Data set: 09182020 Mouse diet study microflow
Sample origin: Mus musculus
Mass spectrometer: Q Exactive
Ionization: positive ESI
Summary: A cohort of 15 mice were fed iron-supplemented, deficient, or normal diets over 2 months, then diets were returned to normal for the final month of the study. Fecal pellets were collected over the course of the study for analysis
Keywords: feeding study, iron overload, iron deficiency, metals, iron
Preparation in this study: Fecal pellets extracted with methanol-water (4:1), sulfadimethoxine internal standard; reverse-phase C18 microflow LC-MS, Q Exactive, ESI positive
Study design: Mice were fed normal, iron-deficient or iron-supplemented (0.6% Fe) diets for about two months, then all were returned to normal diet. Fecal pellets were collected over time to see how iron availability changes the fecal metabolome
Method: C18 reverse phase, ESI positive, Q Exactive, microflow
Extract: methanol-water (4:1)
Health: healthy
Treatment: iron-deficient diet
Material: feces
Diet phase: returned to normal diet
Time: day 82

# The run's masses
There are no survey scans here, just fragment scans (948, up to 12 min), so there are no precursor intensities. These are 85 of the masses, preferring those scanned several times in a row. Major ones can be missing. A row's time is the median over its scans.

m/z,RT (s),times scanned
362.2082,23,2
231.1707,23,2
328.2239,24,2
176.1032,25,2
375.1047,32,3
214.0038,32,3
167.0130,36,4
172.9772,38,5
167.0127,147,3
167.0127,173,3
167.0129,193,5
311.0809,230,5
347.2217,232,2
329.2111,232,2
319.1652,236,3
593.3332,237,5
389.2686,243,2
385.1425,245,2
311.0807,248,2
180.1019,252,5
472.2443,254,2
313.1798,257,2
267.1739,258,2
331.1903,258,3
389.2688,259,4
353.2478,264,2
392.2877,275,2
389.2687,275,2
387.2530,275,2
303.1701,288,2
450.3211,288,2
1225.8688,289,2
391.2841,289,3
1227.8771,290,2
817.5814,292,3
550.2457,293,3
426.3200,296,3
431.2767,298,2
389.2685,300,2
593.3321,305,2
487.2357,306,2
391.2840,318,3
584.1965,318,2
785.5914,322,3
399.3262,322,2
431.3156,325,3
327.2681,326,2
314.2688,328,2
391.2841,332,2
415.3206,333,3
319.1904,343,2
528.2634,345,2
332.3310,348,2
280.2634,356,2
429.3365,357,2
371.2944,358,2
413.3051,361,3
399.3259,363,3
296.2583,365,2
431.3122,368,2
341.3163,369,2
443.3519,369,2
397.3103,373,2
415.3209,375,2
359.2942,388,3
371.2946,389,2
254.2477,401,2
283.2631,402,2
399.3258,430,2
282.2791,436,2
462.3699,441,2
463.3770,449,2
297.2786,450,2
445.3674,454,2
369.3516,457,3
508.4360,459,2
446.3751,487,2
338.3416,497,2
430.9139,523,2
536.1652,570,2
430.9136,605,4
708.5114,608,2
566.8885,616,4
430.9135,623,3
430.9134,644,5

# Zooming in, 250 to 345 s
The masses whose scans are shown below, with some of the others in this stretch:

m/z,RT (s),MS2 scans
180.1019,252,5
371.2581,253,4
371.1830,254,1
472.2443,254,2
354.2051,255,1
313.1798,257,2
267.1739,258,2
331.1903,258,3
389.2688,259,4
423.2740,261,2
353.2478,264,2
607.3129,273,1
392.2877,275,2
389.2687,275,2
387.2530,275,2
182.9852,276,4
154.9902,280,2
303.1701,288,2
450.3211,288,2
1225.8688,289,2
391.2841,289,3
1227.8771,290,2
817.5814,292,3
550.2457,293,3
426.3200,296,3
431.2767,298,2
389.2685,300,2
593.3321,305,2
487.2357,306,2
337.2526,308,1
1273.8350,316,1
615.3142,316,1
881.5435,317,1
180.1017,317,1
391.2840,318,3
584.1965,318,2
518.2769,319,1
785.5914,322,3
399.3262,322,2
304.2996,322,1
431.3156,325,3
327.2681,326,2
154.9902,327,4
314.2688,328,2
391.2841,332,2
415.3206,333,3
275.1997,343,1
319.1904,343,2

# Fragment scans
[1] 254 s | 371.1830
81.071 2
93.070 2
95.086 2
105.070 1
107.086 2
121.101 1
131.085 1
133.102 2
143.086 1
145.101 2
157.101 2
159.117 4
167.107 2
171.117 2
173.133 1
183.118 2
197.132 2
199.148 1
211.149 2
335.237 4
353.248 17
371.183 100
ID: Tentative composition C20H28NaO5+.
Peak formulas, by exact mass:
371.183 C20H28NaO5+ (precursor)
211.149 C16H19+
199.148 C15H19+
197.132 C15H17+
183.118 C14H15+
173.133 C13H17+
171.117 C13H15+
167.107 C10H15O2+
159.117 C12H15+
157.101 C12H13+
145.101 C11H13+
143.086 C11H11+
133.102 C10H13+
131.085 C10H11+
107.086 C8H11+
105.070 C8H9+
95.086 C7H11+
93.070 C7H9+
81.071 C6H9+

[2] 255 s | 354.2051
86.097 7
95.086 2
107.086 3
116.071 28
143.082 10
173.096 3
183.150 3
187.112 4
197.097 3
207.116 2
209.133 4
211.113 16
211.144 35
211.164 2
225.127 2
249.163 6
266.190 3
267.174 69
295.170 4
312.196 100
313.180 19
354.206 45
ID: Tentative composition C22H28NO3+. Another ion of the same compound would help confirm this.
Peak formulas, by exact mass:
354.206 C22H28NO3+ (precursor)
313.180 C20H25O3+
312.196 C20H26NO2+
295.170 C20H23O2+
267.174 C19H23O+
249.163 C19H21+
211.113 C15H15O+
209.133 C16H17+
116.071 C5H10NO2+
86.097 C5H12N+

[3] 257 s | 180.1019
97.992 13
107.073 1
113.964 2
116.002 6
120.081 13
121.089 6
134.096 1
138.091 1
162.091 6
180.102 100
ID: Composition C10H14NO2+; not identified further.
Peak formulas, by exact mass:
180.102 C10H14NO2+ (precursor)
162.091 C10H12NO+
138.091 C8H12NO+
134.096 C9H12N+
120.081 C8H10N+

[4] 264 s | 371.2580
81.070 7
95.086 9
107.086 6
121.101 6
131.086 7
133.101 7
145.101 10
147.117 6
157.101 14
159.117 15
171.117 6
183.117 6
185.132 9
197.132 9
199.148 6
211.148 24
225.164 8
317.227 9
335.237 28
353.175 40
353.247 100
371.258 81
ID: C24H35O3+; most likely C24H38O5 as [M+H-2H2O]+. No structure assigned. Class: Steroids and steroid derivatives.
Peak formulas, by exact mass:
371.258 C24H35O3+ (precursor)
353.247 C24H33O2+
335.237 C24H31O+
317.227 C24H29+
225.164 C17H21+
211.148 C16H19+
199.148 C15H19+
197.132 C15H17+
185.132 C14H17+
183.117 C14H15+
171.117 C13H15+
159.117 C12H15+
157.101 C12H13+
147.117 C11H15+
145.101 C11H13+
133.101 C10H13+
131.086 C10H11+
107.086 C8H11+
95.086 C7H11+
81.070 C6H9+
Chance of each structure for C24H38O5 [M+H-2H2O]+:
12% CC(CCC(=O)O)C1CCC2C3C(=CC(O)C12C)C1(C)CCC(O)CC1CC3O
10% CC(CCC(=O)O)C1CCC2C3C(=O)C(O)C4CC(O)CCC4(C)C3CCC12C
3% CC(CCC(=O)O)C1CCC2C3C(O)C=C4CC(O)CCC4(C)C3C(O)CC12C
75% not listed

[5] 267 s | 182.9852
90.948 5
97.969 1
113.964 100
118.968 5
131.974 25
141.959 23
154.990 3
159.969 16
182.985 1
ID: Likely inorganic or metal-containing ion.

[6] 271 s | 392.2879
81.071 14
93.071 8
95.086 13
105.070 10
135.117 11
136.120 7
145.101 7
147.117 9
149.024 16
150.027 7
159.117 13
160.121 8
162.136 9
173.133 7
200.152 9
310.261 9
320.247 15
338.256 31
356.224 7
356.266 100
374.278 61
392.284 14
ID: Composition C24H39O4+; not identified further. The selected precursor is its M+1 isotope peak.

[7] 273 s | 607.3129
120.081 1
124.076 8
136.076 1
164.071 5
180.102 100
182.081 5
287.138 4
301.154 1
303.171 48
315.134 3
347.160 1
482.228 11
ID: C33H43N4O7+; most likely C33H42N4O7 as [M+H]+. No structure assigned.
Peak formulas, by exact mass:
482.228 C26H32N3O6+
303.171 C17H23N2O3+
182.081 C9H12NO3+
180.102 C10H14NO2+
164.071 C9H10NO2+
124.076 C7H10NO+

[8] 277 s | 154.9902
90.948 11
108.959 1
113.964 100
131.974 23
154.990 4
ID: Likely inorganic or metal-containing ion.

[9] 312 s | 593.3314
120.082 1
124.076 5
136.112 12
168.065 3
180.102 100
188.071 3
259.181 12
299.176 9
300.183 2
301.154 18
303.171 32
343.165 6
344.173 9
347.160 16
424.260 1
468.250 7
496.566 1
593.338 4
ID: [M+H]+ of C33H44N4O6; best candidate, uncertain: Urobilinogen, CCC1=C(C)C(Cc2[nH]c(Cc3[nH]c(CC4NC(=O)C(C)=C4CC)c(C)c3CCC(=O)O)c(CCC(=O)O)c2C)NC1=O. Class: Tetrapyrroles and derivatives.
Peak formulas, by exact mass:
593.338 C33H45N4O6+ (precursor)
468.250 C26H34N3O5+
347.160 C18H23N2O5+
343.165 C19H23N2O4+
303.171 C17H23N2O3+
301.154 C17H21N2O3+
299.176 C18H23N2O2+
259.181 C16H23N2O+
180.102 C10H14NO2+
136.112 C9H14N+
124.076 C7H10NO+
Chance of each structure for C33H44N4O6 [M+H]+:
59% Urobilinogen, CCC1=C(C)C(Cc2[nH]c(Cc3[nH]c(CC4NC(=O)C(C)=C4CC)c(C)c3CCC(=O)O)c(CCC(=O)O)c2C)NC1=O
8% CCC1=C(C)C(Cc2[nH]c(Cc3[nH]c(CC4NC(=O)C(CC)=C4C)c(C)c3CCC(=O)O)c(CCC(=O)O)c2C)NC1=O
33% not listed

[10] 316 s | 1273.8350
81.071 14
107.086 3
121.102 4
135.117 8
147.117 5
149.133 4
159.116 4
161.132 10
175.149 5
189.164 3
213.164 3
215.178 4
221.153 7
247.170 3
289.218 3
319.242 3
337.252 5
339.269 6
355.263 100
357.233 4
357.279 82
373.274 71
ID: Fragments with one fitting formula: 161.132 C12H17+, 135.117 C10H15+.

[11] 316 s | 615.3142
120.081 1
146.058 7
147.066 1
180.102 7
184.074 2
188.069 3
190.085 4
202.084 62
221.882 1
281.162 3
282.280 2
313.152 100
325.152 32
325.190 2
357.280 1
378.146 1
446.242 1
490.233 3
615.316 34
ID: Likely Urobilinogen, CCC1=C(C)C(Cc2[nH]c(Cc3[nH]c(CC4NC(=O)C(C)=C4CC)c(C)c3CCC(=O)O)c(CCC(=O)O)c2C)NC1=O (C33H44N4O6, [M+Na]+).
Peak formulas, by exact mass:
615.316 C33H44N4NaO6+ (precursor)
325.152 C17H22N2NaO3+
313.152 C16H22N2NaO3+
202.084 C10H13NNaO2+
180.102 C10H14NO2+
146.058 C7H9NNaO+
Chance of each structure for C33H44N4O6 [M+Na]+:
74% Urobilinogen, CCC1=C(C)C(Cc2[nH]c(Cc3[nH]c(CC4NC(=O)C(C)=C4CC)c(C)c3CCC(=O)O)c(CCC(=O)O)c2C)NC1=O
8% CCC1=C(C)C(Cc2[nH]c(Cc3[nH]c(CC4NC(=O)C(CC)=C4C)c(C)c3CCC(=O)O)c(CCC(=O)O)c2C)NC1=O
18% not listed

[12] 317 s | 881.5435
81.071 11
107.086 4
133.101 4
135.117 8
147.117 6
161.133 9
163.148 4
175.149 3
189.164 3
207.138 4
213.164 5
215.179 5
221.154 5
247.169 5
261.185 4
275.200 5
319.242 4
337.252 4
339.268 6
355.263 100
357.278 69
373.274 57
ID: Fragments with one fitting formula: 161.133 C12H17+, 147.117 C11H15+, 135.117 C10H15+, 81.071 C6H9+.

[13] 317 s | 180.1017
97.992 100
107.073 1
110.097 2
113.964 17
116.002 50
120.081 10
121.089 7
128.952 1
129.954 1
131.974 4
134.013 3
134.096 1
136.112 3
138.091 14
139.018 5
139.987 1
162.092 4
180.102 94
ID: Tentative composition C10H14NO2+. Much of the strong signal is not assigned to this ion.

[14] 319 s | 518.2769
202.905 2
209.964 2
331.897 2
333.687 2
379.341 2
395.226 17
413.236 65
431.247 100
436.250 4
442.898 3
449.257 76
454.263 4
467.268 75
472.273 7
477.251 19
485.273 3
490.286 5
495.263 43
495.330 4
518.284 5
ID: Tentative formulas, best first: C23H47NNaO6P2+ 0.34; C25H44NO8S+ 0.15.

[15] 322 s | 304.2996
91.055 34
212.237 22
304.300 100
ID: [M]+ of C21H38N: Benzododecinium, CCCCCCCCCCCC[N+](C)(C)Cc1ccccc1, or an isomer much like it.
Peak formulas, by exact mass:
304.300 C21H38N+ (precursor)
212.237 C14H30N+
91.055 C7H7+

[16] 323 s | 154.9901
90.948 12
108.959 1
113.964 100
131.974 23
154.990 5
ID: Likely inorganic or metal-containing ion.

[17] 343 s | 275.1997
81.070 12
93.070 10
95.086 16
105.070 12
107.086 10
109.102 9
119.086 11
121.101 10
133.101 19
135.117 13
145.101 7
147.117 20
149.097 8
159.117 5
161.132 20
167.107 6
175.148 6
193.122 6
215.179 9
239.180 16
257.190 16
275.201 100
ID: Composition C18H27O2+; not identified further.
Peak formulas, by exact mass:
275.201 C18H27O2+ (precursor)
257.190 C18H25O+
239.180 C18H23+
215.179 C16H23+
193.122 C12H17O2+
175.148 C13H19+
167.107 C10H15O2+
161.132 C12H17+
159.117 C12H15+
149.097 C10H13O+
147.117 C11H15+
145.101 C11H13+
135.117 C10H15+
133.101 C10H13+
119.086 C9H11+
109.102 C8H13+
107.086 C8H11+
105.070 C8H9+
95.086 C7H11+
93.070 C7H9+
81.070 C6H9+

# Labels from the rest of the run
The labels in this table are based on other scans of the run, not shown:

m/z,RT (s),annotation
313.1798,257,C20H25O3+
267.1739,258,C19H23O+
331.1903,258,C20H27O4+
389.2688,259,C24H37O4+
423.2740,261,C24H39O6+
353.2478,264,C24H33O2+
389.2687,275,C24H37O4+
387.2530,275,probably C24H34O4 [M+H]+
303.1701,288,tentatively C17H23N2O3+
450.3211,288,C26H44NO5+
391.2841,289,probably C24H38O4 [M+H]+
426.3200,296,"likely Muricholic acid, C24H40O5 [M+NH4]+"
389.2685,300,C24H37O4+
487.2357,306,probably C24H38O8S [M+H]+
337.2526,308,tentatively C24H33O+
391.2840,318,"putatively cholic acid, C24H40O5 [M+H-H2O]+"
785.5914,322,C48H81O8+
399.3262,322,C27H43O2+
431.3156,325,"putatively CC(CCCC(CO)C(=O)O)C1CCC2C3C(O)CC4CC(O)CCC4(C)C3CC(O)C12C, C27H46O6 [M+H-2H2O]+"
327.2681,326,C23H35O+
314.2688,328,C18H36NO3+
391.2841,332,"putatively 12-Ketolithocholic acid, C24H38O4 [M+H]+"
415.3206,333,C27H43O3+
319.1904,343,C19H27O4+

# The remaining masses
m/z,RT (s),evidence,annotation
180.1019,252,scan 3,C10H14NO2+
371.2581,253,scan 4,probably C24H38O5 [M+H-2H2O]+
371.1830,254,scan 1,tentatively C20H28NaO5+
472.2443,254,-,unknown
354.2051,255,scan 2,tentatively C22H28NO3+
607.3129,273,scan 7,probably C33H42N4O7 [M+H]+
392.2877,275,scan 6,perhaps an isotope peak of C24H39O4+
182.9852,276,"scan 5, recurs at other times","probably an inorganic or metal-containing ion (perhaps background, or a peak's tail)"
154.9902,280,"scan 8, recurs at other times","probably an inorganic or metal-containing ion (perhaps background, or a peak's tail)"
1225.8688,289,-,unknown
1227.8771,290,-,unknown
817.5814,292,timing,probably [2M+H]+ of the molecule that gives 426.3200 (likely Muricholic acid)
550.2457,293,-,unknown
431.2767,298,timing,probably [M+Na]+ of the molecule that gives 426.3200 (likely Muricholic acid)
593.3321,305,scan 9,"tentatively Urobilinogen, C33H44N4O6 [M+H]+"
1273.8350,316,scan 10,unknown
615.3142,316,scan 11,"likely Urobilinogen, C33H44N4O6 [M+Na]+"
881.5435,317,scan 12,unknown
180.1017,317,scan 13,tentatively C10H14NO2+ (the spectrum may be mixed)
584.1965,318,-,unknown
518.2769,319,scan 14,unknown
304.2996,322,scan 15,"Benzododecinium or an isomer, C21H38N [M]+, usually a lab contaminant"
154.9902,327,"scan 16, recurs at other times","probably an inorganic or metal-containing ion (perhaps background, or a peak's tail)"
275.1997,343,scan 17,C18H27O2+

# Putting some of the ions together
- At 296 s, 3 masses probably come from one molecule, likely Muricholic acid (C24H40O5): 426.3200 [M+NH4]+, 431.2767 [M+Na]+ and 817.5814 [2M+H]+.